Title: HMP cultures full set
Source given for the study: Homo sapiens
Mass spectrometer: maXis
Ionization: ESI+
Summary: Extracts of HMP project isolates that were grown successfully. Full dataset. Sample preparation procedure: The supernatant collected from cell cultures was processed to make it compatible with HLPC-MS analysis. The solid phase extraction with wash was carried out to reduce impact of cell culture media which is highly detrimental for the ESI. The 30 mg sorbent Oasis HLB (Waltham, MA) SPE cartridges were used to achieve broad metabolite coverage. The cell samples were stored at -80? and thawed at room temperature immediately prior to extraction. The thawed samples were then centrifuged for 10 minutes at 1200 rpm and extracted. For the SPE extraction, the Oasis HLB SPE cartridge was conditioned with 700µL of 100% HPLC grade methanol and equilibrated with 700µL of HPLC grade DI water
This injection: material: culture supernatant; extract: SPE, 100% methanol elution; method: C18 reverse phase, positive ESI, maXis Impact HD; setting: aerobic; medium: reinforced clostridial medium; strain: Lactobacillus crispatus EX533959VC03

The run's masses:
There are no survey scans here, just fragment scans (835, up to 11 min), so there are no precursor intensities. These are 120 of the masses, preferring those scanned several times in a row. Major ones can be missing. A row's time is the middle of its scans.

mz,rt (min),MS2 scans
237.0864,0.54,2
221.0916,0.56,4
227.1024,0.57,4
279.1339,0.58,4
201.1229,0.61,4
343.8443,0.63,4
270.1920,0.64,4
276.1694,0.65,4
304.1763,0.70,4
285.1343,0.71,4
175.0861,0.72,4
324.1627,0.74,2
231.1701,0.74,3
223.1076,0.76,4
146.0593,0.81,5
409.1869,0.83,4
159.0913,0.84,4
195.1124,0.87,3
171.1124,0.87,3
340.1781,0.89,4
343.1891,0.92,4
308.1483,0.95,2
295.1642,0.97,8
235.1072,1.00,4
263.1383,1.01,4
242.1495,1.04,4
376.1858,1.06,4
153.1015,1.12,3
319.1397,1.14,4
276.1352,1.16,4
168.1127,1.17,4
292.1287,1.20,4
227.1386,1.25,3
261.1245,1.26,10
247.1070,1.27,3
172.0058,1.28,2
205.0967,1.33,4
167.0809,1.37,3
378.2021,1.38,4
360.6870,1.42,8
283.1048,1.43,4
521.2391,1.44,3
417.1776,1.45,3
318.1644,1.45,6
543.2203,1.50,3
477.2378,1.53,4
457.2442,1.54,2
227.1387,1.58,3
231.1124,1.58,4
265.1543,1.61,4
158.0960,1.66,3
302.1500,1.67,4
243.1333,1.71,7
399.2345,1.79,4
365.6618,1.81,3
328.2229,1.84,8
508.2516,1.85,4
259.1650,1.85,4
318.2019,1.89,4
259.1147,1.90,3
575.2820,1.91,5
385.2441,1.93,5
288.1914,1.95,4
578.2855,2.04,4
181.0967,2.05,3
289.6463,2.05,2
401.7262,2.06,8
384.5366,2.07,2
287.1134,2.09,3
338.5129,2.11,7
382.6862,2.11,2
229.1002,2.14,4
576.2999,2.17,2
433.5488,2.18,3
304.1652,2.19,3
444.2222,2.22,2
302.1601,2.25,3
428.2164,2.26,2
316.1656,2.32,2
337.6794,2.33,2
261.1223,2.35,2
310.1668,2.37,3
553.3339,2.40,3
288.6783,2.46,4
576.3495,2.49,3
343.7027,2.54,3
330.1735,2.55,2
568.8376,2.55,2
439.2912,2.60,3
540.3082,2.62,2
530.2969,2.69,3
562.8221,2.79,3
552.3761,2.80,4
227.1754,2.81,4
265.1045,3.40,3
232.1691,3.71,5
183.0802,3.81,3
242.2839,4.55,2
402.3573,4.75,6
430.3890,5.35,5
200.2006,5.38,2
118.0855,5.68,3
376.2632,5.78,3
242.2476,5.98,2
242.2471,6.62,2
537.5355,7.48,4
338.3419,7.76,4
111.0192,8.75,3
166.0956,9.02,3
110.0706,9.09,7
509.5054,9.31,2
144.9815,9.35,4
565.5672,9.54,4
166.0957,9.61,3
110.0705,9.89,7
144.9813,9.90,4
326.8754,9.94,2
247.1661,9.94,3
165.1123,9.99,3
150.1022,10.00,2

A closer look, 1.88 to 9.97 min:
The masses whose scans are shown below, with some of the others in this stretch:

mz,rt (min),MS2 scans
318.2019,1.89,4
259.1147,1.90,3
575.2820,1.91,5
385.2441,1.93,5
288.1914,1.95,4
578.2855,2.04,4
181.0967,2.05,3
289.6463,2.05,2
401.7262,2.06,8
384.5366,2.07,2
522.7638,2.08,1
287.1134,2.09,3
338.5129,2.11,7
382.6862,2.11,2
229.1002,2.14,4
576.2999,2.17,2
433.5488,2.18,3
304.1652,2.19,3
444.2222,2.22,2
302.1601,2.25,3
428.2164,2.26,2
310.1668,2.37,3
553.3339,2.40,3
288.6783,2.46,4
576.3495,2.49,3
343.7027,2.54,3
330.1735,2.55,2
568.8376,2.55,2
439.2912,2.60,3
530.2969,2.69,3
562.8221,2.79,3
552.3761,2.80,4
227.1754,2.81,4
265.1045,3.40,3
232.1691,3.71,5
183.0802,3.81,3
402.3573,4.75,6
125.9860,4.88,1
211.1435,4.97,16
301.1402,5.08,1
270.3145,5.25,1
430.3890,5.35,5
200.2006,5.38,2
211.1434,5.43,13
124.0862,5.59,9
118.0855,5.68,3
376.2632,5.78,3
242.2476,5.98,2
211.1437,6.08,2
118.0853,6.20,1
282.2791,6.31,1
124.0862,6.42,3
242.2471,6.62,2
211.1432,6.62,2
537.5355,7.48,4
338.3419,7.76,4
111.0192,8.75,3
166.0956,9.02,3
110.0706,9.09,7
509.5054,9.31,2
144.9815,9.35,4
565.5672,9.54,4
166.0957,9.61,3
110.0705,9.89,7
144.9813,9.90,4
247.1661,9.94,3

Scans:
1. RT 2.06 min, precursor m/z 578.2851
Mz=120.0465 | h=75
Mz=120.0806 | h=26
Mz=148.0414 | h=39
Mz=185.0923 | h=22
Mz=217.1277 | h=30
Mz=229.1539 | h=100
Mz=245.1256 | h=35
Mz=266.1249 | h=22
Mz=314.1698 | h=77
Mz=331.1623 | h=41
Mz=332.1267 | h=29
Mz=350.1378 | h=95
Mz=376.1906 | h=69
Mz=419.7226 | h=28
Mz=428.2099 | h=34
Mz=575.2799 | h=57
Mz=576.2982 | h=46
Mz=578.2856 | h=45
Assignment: Likely formula C24H43N5O9S ([M+H]+, ion C24H44N5O9S+).
Fragment ions: 120.0465 = C4H10NOS+ | 148.0414 = C5H10NO2S+ | 185.0923 = C8H13N2O3+ | 217.1277 = C8H17N4O3+ | 229.1539 = C11H21N2O3+ | 266.1249 = C11H16N5O3+ | 332.1267 = C13H22N3O5S+ | 350.1378 = C13H24N3O6S+ | 578.2856 = C24H44N5O9S+ (precursor)
Structure candidates for C24H43N5O9S [M+H]+, most likely first: 7% CC(C)CC(NC(=O)C1CCCN1C(=O)C(CCS(C)=O)NC(=O)C(NC(=O)C(N)C(C)O)C(C)O)C(=O)O (in silico) | 3% CCC(C)C(NC(=O)C1CCCN1C(=O)C(CCS(C)=O)NC(=O)C(NC(=O)C(N)C(C)O)C(C)O)C(=O)O (in silico) | 90% not listed

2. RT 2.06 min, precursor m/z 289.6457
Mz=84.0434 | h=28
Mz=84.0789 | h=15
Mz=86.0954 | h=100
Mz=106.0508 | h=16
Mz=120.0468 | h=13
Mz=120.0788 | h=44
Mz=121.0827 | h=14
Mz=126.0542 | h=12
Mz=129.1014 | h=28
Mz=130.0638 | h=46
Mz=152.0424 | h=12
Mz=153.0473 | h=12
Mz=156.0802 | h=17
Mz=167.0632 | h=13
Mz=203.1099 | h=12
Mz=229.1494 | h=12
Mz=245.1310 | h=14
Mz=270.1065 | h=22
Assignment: By mass alone: 86.0954 C5H12N+. Often a marker: 86.0954 (leucine or isoleucine immonium); isomers are possible.

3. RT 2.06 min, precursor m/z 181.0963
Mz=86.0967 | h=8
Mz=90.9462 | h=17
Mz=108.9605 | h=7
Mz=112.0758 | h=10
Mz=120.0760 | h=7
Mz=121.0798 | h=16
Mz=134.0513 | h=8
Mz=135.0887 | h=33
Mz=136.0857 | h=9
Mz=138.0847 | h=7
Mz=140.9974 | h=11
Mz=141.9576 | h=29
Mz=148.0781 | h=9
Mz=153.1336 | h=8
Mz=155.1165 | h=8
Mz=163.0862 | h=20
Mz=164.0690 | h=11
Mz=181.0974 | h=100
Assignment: Ion formula probably C9H13N2O2+. May be an in-source fragment.

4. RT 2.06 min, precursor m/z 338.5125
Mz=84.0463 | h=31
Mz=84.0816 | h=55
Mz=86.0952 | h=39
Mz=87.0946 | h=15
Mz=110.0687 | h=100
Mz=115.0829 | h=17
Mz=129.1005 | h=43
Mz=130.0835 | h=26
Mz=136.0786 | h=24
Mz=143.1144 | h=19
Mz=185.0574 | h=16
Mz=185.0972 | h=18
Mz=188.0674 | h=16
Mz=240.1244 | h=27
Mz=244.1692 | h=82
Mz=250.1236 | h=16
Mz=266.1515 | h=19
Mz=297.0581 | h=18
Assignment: By mass alone: 86.0952 C5H12N+, 84.0816 C5H10N+. Often a marker: 86.0952 (leucine or isoleucine immonium), 84.0816 (lysine or pipecolate immonium); isomers are possible.

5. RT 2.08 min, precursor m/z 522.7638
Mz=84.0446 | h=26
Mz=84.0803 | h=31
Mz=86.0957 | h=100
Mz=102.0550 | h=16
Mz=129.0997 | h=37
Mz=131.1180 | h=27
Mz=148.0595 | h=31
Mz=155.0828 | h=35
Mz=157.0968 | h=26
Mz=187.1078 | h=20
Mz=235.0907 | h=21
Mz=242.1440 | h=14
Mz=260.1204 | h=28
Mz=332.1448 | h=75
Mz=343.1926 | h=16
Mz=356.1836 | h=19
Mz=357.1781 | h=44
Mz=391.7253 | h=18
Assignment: By mass alone: 102.0550 C4H8NO2+, 86.0957 C5H12N+, 84.0803 C5H10N+, 84.0446 C4H6NO+. Often a marker: 86.0957 (leucine or isoleucine immonium), 84.0803 (lysine or pipecolate immonium), 84.0446 (glutamate or glutamine fragment); isomers are possible.

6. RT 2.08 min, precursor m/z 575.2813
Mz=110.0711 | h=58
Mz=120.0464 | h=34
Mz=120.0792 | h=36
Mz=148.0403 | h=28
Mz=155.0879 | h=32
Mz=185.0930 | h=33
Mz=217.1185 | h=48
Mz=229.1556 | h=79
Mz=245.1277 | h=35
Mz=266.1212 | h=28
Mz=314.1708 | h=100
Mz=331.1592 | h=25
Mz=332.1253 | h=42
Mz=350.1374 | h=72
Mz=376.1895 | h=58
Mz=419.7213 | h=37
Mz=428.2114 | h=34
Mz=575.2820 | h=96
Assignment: [M+H]+ of C27H38N6O8; a weak lead is NC(=O)CCC(NC(=O)C1CCCN1C(=O)C1CCCN1C(=O)C(N)Cc1ccccc1)C(=O)NC(CO)C(=O)O or something close to it. Class: Polypeptides. This scan alone may not settle the call.
Fragment ions: 110.0711 = C5H8N3+ | 185.0930 = C11H11N3+• | 229.1556 = C11H21N2O3+ | 245.1277 = C14H17N2O2+ | 314.1708 = C14H24N3O5+ | 331.1592 = C13H23N4O6+ | 350.1374 = C21H20NO4+ | 376.1895 = C24H26NO3+ | 428.2114 = C18H30N5O7+ | 575.2820 = C27H39N6O8+ (precursor)

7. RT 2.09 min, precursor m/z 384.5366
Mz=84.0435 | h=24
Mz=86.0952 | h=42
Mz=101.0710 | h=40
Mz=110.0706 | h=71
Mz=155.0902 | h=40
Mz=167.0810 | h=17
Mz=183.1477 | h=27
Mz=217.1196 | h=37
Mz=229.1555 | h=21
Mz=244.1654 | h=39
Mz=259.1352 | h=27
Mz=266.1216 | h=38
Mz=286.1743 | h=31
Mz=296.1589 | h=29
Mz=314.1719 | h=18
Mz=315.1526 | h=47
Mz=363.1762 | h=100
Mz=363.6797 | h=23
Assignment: By mass alone: 101.0710 C4H9N2O+, 86.0952 C5H12N+. Often a marker: 86.0952 (leucine or isoleucine immonium); isomers are possible.

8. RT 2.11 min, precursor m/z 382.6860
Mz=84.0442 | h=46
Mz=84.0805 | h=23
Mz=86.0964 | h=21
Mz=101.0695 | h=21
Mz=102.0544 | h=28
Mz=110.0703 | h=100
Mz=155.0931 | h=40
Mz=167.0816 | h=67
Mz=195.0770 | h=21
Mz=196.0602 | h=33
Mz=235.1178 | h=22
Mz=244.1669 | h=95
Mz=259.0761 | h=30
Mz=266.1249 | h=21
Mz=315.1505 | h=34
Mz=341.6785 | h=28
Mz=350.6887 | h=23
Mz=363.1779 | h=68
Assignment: By mass alone: 102.0544 C4H8NO2+, 101.0695 C4H9N2O+, 86.0964 C5H12N+, 84.0805 C5H10N+, 84.0442 C4H6NO+. Often a marker: 86.0964 (leucine or isoleucine immonium), 84.0805 (lysine or pipecolate immonium), 84.0442 (glutamate or glutamine fragment); isomers are possible.

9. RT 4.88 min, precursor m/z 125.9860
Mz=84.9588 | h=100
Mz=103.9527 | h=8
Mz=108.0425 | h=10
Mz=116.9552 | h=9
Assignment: Likely calcium adduct ion: CaC3H4NO2+. This scan alone may not settle the call.

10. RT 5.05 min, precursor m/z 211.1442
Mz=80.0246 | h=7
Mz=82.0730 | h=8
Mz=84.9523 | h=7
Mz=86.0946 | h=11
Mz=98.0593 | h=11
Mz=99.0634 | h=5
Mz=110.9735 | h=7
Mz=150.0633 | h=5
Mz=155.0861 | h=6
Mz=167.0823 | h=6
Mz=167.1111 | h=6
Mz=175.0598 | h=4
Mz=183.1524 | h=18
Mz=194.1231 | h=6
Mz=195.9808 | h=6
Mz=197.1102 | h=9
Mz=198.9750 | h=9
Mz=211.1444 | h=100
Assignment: Likely formula C11H18N2O2 ([M+H]+, ion C11H19N2O2+).

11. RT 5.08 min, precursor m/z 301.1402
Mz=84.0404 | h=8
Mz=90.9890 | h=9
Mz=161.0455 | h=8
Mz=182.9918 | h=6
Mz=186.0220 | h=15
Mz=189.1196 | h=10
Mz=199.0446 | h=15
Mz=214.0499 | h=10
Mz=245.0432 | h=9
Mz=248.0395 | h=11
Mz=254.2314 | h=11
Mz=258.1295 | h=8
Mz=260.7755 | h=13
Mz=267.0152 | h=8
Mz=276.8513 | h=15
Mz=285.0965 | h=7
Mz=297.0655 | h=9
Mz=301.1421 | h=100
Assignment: Ion formula probably C16H22NaO4+. This scan alone may not settle the call.

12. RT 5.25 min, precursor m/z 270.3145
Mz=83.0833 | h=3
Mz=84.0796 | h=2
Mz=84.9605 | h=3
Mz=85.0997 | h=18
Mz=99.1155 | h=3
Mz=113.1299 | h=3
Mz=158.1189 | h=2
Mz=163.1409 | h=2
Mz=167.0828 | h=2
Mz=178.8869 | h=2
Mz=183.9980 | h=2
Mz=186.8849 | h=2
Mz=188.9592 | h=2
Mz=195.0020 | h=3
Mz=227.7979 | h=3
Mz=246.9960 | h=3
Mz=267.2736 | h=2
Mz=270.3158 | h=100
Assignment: Composition C18H40N+; not identified further.

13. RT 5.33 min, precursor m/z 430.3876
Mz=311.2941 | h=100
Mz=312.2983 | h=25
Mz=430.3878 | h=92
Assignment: [M]+ of C25H52NO4; a weak lead is bis(2-hydroxyethyl)-methyl-(2-octadecanoyloxyethyl)azanium, CCCCCCCCCCCCCCCCCC(=O)OCC[N+](C)(CCO)CCO or something close to it.
Fragment ions: 311.2941 = C20H39O2+ | 430.3878 = C25H52NO4+ (precursor)

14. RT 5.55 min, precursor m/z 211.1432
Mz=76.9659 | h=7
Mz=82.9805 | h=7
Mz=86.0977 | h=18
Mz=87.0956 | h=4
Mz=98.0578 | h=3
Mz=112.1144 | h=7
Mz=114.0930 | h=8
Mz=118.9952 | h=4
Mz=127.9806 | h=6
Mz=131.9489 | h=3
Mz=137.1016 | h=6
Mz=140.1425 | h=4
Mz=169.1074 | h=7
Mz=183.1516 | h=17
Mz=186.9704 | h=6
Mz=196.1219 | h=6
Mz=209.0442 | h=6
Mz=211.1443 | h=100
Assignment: Likely formula C11H18N2O2 ([M+H]+, ion C11H19N2O2+).

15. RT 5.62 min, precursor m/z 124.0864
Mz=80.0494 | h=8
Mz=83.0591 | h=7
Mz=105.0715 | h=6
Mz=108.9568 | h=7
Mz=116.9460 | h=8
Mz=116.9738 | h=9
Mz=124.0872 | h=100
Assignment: Composition C6H10N3+; not identified further. This scan alone may not settle the call.

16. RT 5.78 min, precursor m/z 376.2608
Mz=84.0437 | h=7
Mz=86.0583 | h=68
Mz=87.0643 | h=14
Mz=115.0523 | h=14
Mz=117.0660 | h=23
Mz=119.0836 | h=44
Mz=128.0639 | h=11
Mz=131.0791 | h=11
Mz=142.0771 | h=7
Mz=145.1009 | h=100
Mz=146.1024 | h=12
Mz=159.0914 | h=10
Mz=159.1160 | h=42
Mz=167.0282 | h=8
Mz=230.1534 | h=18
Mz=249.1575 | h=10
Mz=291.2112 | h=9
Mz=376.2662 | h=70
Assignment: By mass alone: 159.1160 C12H15+, 145.1009 C11H13+, 84.0437 C4H6NO+.

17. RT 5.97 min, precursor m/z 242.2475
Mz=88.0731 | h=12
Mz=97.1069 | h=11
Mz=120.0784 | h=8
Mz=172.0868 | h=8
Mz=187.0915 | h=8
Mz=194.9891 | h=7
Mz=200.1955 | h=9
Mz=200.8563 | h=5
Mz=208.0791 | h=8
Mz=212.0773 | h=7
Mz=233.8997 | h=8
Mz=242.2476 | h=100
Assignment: Ion formula probably C15H32NO+. This scan alone may not settle the call.

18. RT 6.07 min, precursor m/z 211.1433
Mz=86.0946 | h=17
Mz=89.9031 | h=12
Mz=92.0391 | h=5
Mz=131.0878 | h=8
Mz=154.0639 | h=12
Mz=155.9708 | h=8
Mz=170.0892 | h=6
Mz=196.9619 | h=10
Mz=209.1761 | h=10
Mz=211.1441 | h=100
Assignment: Composition C11H19N2O2+; not identified further. This scan alone may not settle the call.

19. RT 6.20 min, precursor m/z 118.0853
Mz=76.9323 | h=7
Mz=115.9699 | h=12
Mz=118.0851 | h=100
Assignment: Ion formula probably C5H12NO2+. This scan alone may not settle the call.

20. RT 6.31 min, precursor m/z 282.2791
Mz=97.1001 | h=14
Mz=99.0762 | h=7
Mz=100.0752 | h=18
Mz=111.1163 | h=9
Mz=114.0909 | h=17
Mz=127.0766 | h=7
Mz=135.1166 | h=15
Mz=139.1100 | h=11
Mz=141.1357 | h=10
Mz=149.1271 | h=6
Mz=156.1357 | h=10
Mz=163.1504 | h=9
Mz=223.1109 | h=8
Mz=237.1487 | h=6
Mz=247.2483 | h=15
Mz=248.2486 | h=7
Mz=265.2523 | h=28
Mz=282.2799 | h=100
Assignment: Composition C18H36NO+; not identified further.

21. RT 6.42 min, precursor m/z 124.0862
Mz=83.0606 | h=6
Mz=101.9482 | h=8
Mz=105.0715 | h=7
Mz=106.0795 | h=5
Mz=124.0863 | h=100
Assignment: Ion formula probably C6H10N3+. This scan alone may not settle the call.

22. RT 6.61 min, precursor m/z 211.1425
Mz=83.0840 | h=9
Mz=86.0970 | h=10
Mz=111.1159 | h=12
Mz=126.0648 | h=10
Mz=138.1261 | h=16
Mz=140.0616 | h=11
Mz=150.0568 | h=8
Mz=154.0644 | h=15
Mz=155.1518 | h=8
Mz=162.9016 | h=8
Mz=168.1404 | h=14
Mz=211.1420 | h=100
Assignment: Ion formula probably C11H19N2O2+. This scan alone may not settle the call.

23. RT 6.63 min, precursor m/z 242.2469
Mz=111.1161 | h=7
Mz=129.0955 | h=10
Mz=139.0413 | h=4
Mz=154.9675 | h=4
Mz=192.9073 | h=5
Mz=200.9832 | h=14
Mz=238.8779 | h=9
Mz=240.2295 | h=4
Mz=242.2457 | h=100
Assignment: Ion formula probably C15H32NO+. This scan alone may not settle the call.

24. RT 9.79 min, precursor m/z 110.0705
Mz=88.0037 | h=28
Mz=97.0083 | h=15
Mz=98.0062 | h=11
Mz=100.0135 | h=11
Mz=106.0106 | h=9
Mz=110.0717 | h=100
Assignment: Ion formula probably C5H8N3+. This scan alone may not settle the call.

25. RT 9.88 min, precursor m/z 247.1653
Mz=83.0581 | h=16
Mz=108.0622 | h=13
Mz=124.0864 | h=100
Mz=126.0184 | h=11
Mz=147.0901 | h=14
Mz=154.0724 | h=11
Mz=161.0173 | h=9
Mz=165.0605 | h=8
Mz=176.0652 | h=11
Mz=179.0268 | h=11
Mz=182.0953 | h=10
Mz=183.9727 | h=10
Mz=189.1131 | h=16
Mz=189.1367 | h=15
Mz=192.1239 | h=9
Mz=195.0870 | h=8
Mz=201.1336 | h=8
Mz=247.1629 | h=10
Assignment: Ion formula probably C11H23N2O4+.

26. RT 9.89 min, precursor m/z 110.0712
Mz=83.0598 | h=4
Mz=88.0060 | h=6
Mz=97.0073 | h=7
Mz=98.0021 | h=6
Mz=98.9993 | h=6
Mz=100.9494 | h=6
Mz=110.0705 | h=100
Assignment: Composition C5H8N3+; not identified further. This scan alone may not settle the call.

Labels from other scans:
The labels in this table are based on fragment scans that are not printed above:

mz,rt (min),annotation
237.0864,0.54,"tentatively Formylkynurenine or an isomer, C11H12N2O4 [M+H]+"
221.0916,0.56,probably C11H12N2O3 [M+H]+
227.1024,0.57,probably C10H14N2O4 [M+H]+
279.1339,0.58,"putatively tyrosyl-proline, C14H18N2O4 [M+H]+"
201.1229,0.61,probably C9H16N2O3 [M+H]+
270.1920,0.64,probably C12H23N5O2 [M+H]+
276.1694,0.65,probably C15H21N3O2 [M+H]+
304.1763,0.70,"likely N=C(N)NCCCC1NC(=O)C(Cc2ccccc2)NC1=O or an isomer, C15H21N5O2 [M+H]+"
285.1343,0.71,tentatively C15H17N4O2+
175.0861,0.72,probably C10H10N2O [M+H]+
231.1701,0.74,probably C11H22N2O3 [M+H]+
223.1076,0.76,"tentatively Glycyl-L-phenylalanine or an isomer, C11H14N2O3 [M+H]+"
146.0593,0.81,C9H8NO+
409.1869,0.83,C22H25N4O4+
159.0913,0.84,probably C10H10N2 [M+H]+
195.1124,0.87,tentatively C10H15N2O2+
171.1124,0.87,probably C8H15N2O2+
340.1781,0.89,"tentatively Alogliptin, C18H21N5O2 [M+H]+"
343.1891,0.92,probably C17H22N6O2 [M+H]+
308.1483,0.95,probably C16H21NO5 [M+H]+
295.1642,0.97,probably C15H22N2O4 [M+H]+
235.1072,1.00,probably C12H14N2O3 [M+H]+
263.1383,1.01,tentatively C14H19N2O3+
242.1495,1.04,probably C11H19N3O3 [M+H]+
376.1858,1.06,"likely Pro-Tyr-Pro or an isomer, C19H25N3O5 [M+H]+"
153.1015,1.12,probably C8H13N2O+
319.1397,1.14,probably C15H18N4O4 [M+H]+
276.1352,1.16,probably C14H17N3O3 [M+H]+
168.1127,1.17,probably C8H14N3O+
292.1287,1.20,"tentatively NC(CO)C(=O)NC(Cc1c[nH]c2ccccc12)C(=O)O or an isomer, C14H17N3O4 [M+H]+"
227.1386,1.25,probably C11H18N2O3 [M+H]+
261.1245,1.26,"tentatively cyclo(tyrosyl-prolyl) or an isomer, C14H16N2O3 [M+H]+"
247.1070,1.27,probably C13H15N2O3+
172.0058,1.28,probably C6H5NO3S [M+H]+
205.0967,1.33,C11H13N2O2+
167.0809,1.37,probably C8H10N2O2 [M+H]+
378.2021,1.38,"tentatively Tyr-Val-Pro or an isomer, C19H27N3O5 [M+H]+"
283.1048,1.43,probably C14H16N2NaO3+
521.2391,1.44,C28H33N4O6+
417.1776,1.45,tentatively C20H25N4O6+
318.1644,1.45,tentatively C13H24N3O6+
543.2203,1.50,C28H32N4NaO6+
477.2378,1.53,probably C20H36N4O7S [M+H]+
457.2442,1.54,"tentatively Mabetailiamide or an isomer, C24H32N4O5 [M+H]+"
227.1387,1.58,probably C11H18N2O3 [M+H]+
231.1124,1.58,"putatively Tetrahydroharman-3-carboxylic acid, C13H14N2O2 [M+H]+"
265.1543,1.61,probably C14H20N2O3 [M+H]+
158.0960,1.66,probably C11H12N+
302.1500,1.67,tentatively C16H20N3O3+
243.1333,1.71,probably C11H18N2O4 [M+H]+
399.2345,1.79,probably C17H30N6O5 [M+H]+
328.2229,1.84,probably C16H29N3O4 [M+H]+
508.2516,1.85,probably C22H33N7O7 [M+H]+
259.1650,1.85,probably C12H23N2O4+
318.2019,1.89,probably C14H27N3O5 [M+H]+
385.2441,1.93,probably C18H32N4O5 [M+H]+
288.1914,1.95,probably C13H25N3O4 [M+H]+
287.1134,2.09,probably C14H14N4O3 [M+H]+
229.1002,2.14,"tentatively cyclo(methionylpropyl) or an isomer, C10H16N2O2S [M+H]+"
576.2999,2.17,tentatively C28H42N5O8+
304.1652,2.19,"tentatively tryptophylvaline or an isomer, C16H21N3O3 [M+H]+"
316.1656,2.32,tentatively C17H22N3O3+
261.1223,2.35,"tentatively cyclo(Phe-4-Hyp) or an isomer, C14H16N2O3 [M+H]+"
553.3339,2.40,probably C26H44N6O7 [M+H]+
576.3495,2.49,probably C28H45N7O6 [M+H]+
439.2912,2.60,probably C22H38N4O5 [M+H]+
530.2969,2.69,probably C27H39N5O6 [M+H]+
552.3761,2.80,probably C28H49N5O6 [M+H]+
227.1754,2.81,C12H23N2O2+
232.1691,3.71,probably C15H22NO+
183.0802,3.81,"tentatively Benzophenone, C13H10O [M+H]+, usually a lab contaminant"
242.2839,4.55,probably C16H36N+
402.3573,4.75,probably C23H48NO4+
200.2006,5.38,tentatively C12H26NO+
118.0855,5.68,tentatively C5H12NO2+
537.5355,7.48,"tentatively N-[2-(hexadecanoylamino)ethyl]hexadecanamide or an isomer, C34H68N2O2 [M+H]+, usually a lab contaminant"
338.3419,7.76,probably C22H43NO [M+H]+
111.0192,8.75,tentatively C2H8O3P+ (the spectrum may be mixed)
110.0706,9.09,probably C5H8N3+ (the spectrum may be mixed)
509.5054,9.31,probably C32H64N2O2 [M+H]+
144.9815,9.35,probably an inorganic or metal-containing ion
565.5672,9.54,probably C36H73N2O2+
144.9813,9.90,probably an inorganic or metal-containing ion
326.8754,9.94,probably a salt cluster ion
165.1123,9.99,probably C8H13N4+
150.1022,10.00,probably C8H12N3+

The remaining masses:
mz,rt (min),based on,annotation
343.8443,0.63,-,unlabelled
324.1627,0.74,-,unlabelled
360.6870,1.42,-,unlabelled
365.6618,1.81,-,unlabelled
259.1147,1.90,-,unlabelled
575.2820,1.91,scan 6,"tentatively NC(=O)CCC(NC(=O)C1CCCN1C(=O)C1CCCN1C(=O)C(N)Cc1ccccc1)C(=O)NC(CO)C(=O)O or an isomer, C27H38N6O8 [M+H]+"
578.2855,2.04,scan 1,probably C24H43N5O9S [M+H]+
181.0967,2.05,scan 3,tentatively C9H13N2O2+
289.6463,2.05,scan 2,unlabelled
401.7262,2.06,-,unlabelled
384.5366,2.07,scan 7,unlabelled
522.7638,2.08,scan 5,unlabelled
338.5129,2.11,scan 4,unlabelled
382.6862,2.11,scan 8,unlabelled
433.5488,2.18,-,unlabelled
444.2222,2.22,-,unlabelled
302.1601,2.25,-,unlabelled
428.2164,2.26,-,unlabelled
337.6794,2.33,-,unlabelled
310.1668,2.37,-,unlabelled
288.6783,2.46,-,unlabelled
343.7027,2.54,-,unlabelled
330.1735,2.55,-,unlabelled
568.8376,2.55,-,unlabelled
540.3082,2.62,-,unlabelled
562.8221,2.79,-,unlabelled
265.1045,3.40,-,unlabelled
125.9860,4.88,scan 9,probably a calcium adduct ion
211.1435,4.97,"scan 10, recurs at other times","probably C11H18N2O2 [M+H]+ (perhaps background, or a peak's tail)"
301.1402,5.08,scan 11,tentatively C16H22NaO4+
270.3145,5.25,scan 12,probably C18H40N+
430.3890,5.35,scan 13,"tentatively bis(2-hydroxyethyl)-methyl-(2-octadecanoyloxyethyl)azanium or an isomer, C25H52NO4 [M]+, usually a lab contaminant"
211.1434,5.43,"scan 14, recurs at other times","probably C11H18N2O2 [M+H]+ (perhaps background, or a peak's tail)"
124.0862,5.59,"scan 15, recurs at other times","probably C6H10N3+ (perhaps background, or a peak's tail)"
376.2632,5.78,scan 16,unlabelled
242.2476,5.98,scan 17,tentatively C15H32NO+
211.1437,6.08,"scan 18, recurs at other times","probably C11H19N2O2+ (perhaps background, or a peak's tail)"
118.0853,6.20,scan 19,tentatively C5H12NO2+
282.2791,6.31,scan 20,probably C18H36NO+
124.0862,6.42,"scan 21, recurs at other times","tentatively C6H10N3+ (perhaps background, or a peak's tail)"
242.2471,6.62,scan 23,tentatively C15H32NO+
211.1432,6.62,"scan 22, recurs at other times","tentatively C11H19N2O2+ (perhaps background, or a peak's tail)"
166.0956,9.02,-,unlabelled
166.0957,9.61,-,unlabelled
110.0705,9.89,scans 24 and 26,tentatively C5H8N3+
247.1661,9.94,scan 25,tentatively C11H23N2O4+